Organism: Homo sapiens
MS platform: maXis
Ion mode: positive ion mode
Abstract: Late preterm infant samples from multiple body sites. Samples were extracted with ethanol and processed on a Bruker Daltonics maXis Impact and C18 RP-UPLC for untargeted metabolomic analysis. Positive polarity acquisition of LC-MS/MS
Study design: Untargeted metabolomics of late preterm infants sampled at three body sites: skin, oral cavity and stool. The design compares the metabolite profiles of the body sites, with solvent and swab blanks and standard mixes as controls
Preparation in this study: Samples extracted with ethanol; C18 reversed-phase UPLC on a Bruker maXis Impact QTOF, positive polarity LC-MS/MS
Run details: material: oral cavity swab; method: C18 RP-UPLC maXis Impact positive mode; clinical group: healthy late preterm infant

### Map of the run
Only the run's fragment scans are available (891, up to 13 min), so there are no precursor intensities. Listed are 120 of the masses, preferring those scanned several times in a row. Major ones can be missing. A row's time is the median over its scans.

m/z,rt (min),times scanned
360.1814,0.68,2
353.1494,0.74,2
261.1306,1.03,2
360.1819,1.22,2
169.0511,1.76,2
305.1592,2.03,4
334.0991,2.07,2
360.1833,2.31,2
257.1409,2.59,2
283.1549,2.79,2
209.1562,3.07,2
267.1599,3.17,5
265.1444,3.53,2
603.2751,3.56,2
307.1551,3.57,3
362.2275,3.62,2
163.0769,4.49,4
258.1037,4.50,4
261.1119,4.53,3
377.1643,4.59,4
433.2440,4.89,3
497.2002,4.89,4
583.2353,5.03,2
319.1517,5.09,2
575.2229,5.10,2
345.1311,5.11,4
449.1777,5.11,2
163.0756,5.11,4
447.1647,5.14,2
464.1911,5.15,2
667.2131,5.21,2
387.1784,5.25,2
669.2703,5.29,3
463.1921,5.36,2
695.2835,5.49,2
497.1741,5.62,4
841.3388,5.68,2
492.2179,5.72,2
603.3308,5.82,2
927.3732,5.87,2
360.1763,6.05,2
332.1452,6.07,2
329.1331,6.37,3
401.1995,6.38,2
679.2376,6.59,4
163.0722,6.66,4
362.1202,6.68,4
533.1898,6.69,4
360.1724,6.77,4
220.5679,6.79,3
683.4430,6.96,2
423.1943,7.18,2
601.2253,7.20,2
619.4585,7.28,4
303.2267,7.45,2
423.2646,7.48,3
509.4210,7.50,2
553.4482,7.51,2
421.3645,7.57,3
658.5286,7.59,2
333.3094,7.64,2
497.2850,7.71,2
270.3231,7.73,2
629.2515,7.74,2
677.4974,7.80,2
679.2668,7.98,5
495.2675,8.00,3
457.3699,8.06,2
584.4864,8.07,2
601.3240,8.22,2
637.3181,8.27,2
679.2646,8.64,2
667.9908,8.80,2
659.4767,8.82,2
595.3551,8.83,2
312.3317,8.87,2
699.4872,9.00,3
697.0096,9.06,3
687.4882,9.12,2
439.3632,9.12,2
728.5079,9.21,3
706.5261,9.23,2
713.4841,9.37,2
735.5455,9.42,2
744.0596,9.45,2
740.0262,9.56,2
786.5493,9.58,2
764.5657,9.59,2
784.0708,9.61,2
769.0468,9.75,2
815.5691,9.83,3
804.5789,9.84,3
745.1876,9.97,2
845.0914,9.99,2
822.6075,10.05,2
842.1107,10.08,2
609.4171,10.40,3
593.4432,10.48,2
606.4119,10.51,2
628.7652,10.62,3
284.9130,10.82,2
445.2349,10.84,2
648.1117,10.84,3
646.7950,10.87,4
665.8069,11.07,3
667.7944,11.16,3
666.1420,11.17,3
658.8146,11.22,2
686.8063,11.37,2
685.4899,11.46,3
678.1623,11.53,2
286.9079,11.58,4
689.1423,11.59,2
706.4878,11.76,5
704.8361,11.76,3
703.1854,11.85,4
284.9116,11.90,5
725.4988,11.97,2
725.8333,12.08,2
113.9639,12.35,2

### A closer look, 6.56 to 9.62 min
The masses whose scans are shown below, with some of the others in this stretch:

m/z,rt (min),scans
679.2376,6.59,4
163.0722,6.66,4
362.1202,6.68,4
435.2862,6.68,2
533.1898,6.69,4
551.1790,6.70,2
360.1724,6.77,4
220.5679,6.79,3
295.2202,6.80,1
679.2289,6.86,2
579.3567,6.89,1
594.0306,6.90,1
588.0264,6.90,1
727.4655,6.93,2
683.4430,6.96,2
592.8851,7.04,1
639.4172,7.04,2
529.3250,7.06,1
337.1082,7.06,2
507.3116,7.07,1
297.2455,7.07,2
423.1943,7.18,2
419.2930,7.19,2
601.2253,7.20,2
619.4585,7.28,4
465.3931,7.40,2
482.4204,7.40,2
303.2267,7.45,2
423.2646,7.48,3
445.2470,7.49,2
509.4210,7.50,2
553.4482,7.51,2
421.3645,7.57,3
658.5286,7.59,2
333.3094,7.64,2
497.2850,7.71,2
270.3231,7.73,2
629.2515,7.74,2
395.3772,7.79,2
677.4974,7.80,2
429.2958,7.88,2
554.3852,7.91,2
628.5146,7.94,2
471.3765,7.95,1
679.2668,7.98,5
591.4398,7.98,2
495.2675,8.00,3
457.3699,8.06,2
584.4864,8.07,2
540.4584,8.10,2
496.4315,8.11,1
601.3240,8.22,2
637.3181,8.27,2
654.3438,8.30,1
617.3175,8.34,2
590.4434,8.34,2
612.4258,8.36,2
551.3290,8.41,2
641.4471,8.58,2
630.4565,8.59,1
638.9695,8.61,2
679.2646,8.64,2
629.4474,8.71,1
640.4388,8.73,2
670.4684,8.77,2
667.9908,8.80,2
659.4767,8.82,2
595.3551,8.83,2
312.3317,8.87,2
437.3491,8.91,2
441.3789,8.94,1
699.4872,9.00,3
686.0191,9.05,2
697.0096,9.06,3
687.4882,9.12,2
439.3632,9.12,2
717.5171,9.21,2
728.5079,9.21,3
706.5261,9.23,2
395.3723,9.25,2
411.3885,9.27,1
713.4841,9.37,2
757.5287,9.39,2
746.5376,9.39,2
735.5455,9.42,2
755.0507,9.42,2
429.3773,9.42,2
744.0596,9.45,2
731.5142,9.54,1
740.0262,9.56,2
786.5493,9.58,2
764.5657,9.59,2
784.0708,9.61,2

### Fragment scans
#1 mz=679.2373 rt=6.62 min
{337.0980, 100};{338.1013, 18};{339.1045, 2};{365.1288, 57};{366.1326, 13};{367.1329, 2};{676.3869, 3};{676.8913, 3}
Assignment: Formula candidates: C36H39O13+, score 0.17. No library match.

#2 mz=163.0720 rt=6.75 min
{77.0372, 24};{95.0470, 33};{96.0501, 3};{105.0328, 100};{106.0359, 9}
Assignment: No formula scored well. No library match.

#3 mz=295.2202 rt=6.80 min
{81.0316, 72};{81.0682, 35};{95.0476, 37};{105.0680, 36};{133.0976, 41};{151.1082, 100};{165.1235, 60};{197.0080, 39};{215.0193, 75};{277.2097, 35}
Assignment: Precursor loses H2O to 277.2097. No formula scored well. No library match.

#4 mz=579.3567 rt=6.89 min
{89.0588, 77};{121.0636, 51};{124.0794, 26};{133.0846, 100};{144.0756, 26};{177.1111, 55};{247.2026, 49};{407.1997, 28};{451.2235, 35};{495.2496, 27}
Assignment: By mass alone: 89.0588 C4H9O2+. No formula scored well. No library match.

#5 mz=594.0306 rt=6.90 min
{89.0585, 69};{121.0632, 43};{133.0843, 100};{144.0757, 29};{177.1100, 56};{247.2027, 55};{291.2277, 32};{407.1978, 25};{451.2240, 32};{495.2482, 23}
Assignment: By mass alone: 89.0585 C4H9O2+. No formula scored well. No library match.

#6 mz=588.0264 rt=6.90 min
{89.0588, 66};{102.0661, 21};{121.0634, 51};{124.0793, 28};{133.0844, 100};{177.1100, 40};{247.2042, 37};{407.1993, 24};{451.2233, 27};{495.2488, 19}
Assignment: By mass alone: 89.0588 C4H9O2+. No formula scored well. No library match.

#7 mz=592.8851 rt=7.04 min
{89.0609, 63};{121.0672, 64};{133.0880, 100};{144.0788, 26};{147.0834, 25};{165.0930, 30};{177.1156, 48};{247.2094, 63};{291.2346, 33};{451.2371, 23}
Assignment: By mass alone: 89.0609 C4H9O2+. No formula scored well. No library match.

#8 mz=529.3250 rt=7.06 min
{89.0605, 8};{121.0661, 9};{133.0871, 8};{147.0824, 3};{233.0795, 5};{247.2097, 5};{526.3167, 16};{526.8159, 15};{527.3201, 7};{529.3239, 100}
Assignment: Best ion formula, uncertain: C26H51NaO7P+. Another ion of the same compound would help confirm this.

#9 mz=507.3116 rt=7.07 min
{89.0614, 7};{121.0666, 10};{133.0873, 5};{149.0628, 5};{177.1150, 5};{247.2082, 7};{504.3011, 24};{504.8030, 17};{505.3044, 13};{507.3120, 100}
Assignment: By mass alone: 89.0614 C4H9O2+. No formula scored well. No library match.

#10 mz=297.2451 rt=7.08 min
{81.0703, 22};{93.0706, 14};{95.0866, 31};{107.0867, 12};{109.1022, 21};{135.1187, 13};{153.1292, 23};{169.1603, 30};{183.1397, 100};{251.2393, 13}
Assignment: Ion formula C18H33O3+; adduct and structure open. A better scan would help confirm this. (p = 0.95).
Fragment ions: 81.0703 C6H9+; 93.0706 C7H9+; 95.0866 C7H11+; 107.0867 C8H11+ (loss of C10H22O3); 109.1022 C8H13+ (loss of C10H20O3); 135.1187 C10H15+ (loss of C8H18O3); 153.1292 C10H17O+ (loss of C8H16O2); 169.1603 C11H21O+ (loss of C7H12O2); 183.1397 C11H19O2+ (loss of C7H14O); 251.2393 C17H31O+ (loss of CH2O2)

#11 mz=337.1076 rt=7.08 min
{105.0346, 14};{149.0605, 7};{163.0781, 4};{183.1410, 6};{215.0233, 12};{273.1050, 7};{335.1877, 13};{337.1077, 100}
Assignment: Best ion formula, uncertain: C18H18NaO5+. A better scan would help confirm this.

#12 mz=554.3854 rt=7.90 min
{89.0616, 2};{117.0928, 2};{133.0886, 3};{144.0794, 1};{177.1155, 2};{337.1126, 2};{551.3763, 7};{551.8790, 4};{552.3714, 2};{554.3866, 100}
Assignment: By mass alone: 117.0928 C6H13O2+, 89.0616 C4H9O2+. No formula scored well. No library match.

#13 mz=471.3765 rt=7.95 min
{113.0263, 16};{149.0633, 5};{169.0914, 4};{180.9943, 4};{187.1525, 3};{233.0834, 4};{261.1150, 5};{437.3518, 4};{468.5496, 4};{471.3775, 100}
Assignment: Best ion formula, uncertain: C29H52NaO3+. Another ion of the same compound would help confirm this.

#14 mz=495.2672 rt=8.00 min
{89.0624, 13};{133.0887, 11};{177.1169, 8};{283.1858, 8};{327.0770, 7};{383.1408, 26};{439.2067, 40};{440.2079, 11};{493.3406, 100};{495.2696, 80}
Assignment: Ion formula C30H40O4P+; adduct and structure open.

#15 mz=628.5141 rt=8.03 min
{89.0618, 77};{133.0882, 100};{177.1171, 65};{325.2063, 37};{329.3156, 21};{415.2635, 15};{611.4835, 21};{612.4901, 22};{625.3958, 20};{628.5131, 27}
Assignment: Precursor loses NH3 to 611.4835. No formula scored well. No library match.

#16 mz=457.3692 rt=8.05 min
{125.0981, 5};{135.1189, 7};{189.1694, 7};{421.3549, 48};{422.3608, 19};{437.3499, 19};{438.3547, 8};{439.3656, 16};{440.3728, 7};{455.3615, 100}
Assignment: By mass alone: 135.1189 C10H15+, 125.0981 C8H13O+. Formula candidates: C27H53O3S+, score 0.09. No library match.

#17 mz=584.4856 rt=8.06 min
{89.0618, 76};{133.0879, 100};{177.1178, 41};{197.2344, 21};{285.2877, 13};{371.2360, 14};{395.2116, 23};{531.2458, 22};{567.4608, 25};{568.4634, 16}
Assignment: Precursor loses NH3 to 567.4608. No formula scored well. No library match.

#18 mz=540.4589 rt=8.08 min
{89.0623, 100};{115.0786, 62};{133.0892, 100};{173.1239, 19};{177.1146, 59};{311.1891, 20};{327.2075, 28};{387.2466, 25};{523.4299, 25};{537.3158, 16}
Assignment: Best ion formula, uncertain: C32H62NO5+. A better scan would help confirm this. Some main peaks are unassigned, so the spectrum may be mixed.

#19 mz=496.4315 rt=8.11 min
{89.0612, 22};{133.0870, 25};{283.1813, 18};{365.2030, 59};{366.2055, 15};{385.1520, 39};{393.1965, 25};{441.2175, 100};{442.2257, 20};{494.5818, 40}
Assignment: By mass alone: 89.0612 C4H9O2+. No formula scored well. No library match.

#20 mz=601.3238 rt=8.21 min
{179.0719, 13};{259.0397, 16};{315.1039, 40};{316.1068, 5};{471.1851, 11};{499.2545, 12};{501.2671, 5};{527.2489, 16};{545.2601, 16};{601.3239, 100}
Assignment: Precursor loses C4H8 to 545.2601. Formula candidates: C30H49O12+, score 0.33. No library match.

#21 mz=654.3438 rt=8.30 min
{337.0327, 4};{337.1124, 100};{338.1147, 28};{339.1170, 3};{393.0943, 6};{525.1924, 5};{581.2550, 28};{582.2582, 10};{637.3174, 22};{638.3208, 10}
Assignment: Precursor loses NH3 to 637.3174. Formula candidates: C40H48NO7+, score 0.20; C33H52NO12+, score 0.12. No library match.

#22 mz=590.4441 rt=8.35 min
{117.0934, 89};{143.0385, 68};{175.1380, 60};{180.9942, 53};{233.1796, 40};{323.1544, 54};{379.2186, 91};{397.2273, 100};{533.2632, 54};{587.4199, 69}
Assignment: No formula scored well. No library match.

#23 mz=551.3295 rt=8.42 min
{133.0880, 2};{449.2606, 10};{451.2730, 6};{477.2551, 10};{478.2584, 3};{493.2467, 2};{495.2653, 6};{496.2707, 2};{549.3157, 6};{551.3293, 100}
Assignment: Likely formula C33H43FN2O4 ([M+H]+, ion C33H44FN2O4+). A better scan would help confirm this. (p = 0.71).
Fragment ions: 477.2551 C29H34FN2O3+ (loss of C4H10O); 493.2467 C29H34FN2O4+ (loss of C4H10); 495.2653 C29H36FN2O4+ (loss of C4H8); 551.3293 C33H44FN2O4+ precursor
Structure candidates for C33H43FN2O4 [M+H]+, most likely first: Cc1nc2c(cc(C3CCC(C)(C)CC3)n2C)c(-c2cc(F)c3c(c2C)CCCO3)c1C(OC(C)(C)C)C(=O)O: 0.27; other: 0.73

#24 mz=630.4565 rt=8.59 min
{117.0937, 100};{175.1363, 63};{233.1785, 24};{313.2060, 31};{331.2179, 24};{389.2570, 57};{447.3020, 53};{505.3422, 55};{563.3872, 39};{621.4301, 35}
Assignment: Ion formula C32H65NNaO9+; adduct and structure open. Another ion of the same compound would help confirm this. (p = 0.91).
Fragment ions: 389.2570 C20H37O7+; 505.3422 C26H49O9+

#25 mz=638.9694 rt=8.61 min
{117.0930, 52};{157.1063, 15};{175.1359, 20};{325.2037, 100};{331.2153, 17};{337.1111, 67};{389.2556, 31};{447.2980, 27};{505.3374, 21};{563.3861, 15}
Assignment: By mass alone: 117.0930 C6H13O2+. No formula scored well. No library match.

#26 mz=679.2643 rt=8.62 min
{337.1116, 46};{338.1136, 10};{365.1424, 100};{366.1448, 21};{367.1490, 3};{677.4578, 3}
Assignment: Formula candidates: C33H43O15+, score 0.22. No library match.

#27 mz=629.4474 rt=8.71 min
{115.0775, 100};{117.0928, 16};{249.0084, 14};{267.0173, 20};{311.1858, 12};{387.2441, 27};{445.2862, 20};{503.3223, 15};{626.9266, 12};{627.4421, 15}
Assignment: Best ion formula, uncertain: C36H62NaO7+. A better scan would help confirm this.

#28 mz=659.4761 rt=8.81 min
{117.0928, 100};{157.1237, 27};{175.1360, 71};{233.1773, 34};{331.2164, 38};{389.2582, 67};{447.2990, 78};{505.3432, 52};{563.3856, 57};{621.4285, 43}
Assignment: By mass alone: 117.0928 C6H13O2+. No formula scored well. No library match.

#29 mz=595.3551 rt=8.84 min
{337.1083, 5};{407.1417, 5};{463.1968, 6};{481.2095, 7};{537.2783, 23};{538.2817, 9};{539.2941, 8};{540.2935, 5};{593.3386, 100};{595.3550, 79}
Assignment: No formula scored well. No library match.

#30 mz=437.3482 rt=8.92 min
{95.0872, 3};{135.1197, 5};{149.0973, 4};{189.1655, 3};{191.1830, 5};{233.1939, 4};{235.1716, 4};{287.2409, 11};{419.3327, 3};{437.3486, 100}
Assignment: By mass alone: 95.0872 C7H11+. No formula scored well. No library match.

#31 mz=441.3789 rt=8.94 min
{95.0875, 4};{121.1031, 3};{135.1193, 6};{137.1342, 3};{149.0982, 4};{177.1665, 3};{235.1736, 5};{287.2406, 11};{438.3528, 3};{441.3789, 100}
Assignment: Best ion formula, uncertain: C30H49O2+. A better scan would help confirm this.

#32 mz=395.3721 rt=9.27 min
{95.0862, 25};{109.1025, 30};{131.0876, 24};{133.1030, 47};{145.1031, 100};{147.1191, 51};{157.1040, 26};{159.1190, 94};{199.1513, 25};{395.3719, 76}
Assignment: Best ion formula, uncertain: C29H47+. A better scan would help confirm this. (p = 0.81).
Fragment ions: 95.0862 C7H11+; 109.1025 C8H13+; 131.0876 C10H11+; 133.1030 C10H13+; 145.1031 C11H13+; 395.3719 C29H47+ precursor
Structure candidates, most likely first: Ikshusterol, CCC(CCC(C)C1CCC2C3C(O)C=C4CC(O)CCC4(C)C3CCC12C)C(C)C as [M+H-2H2O]+: 0.13; Stigmast-4-ene-3,6-diol, CCC(CCC(C)C1CCC2C3CC(O)C4=CC(O)CCC4(C)C3CCC12C)C(C)C as [M+H-2H2O]+: 0.03; CCC(CCC(C)C1CCC2C3C=CC4=CC=CCC4(C)C3CCC12C)C(C)C as [M+H]+: 0.03; other: 0.81

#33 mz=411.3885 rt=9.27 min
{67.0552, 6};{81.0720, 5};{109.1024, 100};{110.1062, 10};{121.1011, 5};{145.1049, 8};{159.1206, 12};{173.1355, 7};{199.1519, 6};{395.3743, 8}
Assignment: Likely formula C26H50O3 ([M+H]+, ion C26H51O3+). A better scan would help confirm this. (p = 0.85).
Fragment ions: 67.0552 C5H7+; 109.1024 C8H13+; 121.1011 C9H13+

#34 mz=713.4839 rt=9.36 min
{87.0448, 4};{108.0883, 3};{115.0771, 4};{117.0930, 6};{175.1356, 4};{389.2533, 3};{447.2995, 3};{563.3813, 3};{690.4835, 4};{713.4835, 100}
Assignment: By mass alone: 117.0930 C6H13O2+, 87.0448 C4H7O2+. No formula scored well. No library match.

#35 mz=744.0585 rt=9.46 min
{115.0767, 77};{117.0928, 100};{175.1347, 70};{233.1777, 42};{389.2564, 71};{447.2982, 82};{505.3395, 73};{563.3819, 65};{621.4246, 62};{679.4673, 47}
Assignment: By mass alone: 117.0928 C6H13O2+. No formula scored well. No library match.

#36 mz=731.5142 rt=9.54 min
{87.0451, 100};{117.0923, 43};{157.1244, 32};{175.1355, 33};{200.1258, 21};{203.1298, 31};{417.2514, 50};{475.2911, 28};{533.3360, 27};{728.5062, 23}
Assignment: By mass alone: 157.1244 C9H17O2+, 87.0451 C4H7O2+. No formula scored well. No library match.

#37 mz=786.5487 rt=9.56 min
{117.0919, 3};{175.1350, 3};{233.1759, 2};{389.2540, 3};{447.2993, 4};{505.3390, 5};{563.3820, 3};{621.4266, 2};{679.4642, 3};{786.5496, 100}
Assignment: Best ion formula, uncertain: C44H78NNaO7P+. Another ion of the same compound would help confirm this. (p = 0.61).
Fragment ions: 117.0919 C6H13O2+; 175.1350 C9H19O3+; 233.1759 C12H25O4+; 786.5496 C44H78NNaO7P+ precursor

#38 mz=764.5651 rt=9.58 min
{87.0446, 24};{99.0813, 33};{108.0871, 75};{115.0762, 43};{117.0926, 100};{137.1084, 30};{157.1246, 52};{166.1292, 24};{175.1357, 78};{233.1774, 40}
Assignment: A weak lead: PC O-36:6, C44H78NO7P, [M+H]+. A better scan would help confirm this. (p = 0.60).
Fragment ions: 87.0446 C4H7O2+; 99.0813 C6H11O+; 115.0762 C6H11O2+; 117.0926 C6H13O2+

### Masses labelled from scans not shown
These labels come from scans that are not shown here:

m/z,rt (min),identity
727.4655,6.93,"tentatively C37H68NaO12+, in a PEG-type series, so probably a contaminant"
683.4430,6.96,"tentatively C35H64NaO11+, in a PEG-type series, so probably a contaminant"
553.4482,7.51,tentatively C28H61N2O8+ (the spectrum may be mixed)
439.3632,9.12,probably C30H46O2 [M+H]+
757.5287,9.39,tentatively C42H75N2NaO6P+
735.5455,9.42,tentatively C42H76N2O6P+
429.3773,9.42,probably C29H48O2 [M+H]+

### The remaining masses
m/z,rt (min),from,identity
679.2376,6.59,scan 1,unassigned
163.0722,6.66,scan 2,unassigned
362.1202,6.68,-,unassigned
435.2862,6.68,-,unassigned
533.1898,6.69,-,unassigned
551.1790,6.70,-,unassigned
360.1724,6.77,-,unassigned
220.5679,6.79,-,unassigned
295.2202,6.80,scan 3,unassigned
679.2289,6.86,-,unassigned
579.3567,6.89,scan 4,unassigned
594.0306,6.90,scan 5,unassigned
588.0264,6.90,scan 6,unassigned
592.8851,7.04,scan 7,unassigned
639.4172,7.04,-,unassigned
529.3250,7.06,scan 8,tentatively C26H51NaO7P+
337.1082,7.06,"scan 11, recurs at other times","tentatively C18H18NaO5+ (perhaps background, or a peak's tail)"
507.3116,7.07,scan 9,unassigned
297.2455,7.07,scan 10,probably C18H33O3+
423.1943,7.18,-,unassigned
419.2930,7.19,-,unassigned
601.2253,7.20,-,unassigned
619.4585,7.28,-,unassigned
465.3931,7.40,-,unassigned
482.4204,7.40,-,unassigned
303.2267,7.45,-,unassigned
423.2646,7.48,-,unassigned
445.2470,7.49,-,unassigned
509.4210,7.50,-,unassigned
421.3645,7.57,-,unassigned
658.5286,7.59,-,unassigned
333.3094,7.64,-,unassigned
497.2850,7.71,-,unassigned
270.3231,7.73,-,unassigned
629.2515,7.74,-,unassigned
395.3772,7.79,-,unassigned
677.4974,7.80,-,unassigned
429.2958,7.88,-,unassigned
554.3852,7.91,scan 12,unassigned
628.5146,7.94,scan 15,unassigned
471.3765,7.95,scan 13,tentatively C29H52NaO3+
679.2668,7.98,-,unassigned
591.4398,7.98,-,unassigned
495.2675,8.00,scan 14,probably C30H40O4P+
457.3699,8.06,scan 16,unassigned
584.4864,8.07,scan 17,unassigned
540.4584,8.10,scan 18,tentatively C32H62NO5+ (the spectrum may be mixed)
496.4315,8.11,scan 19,unassigned
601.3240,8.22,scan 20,unassigned
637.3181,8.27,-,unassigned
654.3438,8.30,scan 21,unassigned
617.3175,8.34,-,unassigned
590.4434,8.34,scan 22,unassigned
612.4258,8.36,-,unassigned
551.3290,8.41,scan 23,probably C33H43FN2O4 [M+H]+
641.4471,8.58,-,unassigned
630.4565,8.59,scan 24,probably C32H65NNaO9+
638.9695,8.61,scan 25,unassigned
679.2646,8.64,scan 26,unassigned
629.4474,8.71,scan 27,tentatively C36H62NaO7+
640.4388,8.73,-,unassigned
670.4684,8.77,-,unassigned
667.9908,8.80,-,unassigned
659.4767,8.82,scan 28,unassigned
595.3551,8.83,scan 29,unassigned
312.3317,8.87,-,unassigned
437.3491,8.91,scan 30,unassigned
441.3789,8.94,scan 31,tentatively C30H49O2+
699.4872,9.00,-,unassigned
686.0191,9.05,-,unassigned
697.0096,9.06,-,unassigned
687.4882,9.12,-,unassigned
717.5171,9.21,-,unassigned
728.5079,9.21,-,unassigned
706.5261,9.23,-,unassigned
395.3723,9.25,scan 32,tentatively C29H47+
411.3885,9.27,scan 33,probably C26H50O3 [M+H]+
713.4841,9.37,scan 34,unassigned
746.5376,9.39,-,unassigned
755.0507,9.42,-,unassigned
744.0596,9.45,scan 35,unassigned
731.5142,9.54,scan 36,unassigned
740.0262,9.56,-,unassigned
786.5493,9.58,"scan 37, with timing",probably [M+Na]+ of the molecule that gives 764.5657 (tentatively PC O-36:6)
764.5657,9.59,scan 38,"tentatively PC O-36:6, C44H78NO7P [M+H]+"
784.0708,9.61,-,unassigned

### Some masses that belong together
- At 9.59 min, 2 masses probably come from one molecule, tentatively PC O-36:6 (C44H78NO7P): 764.5657 [M+H]+ and 786.5493 [M+Na]+.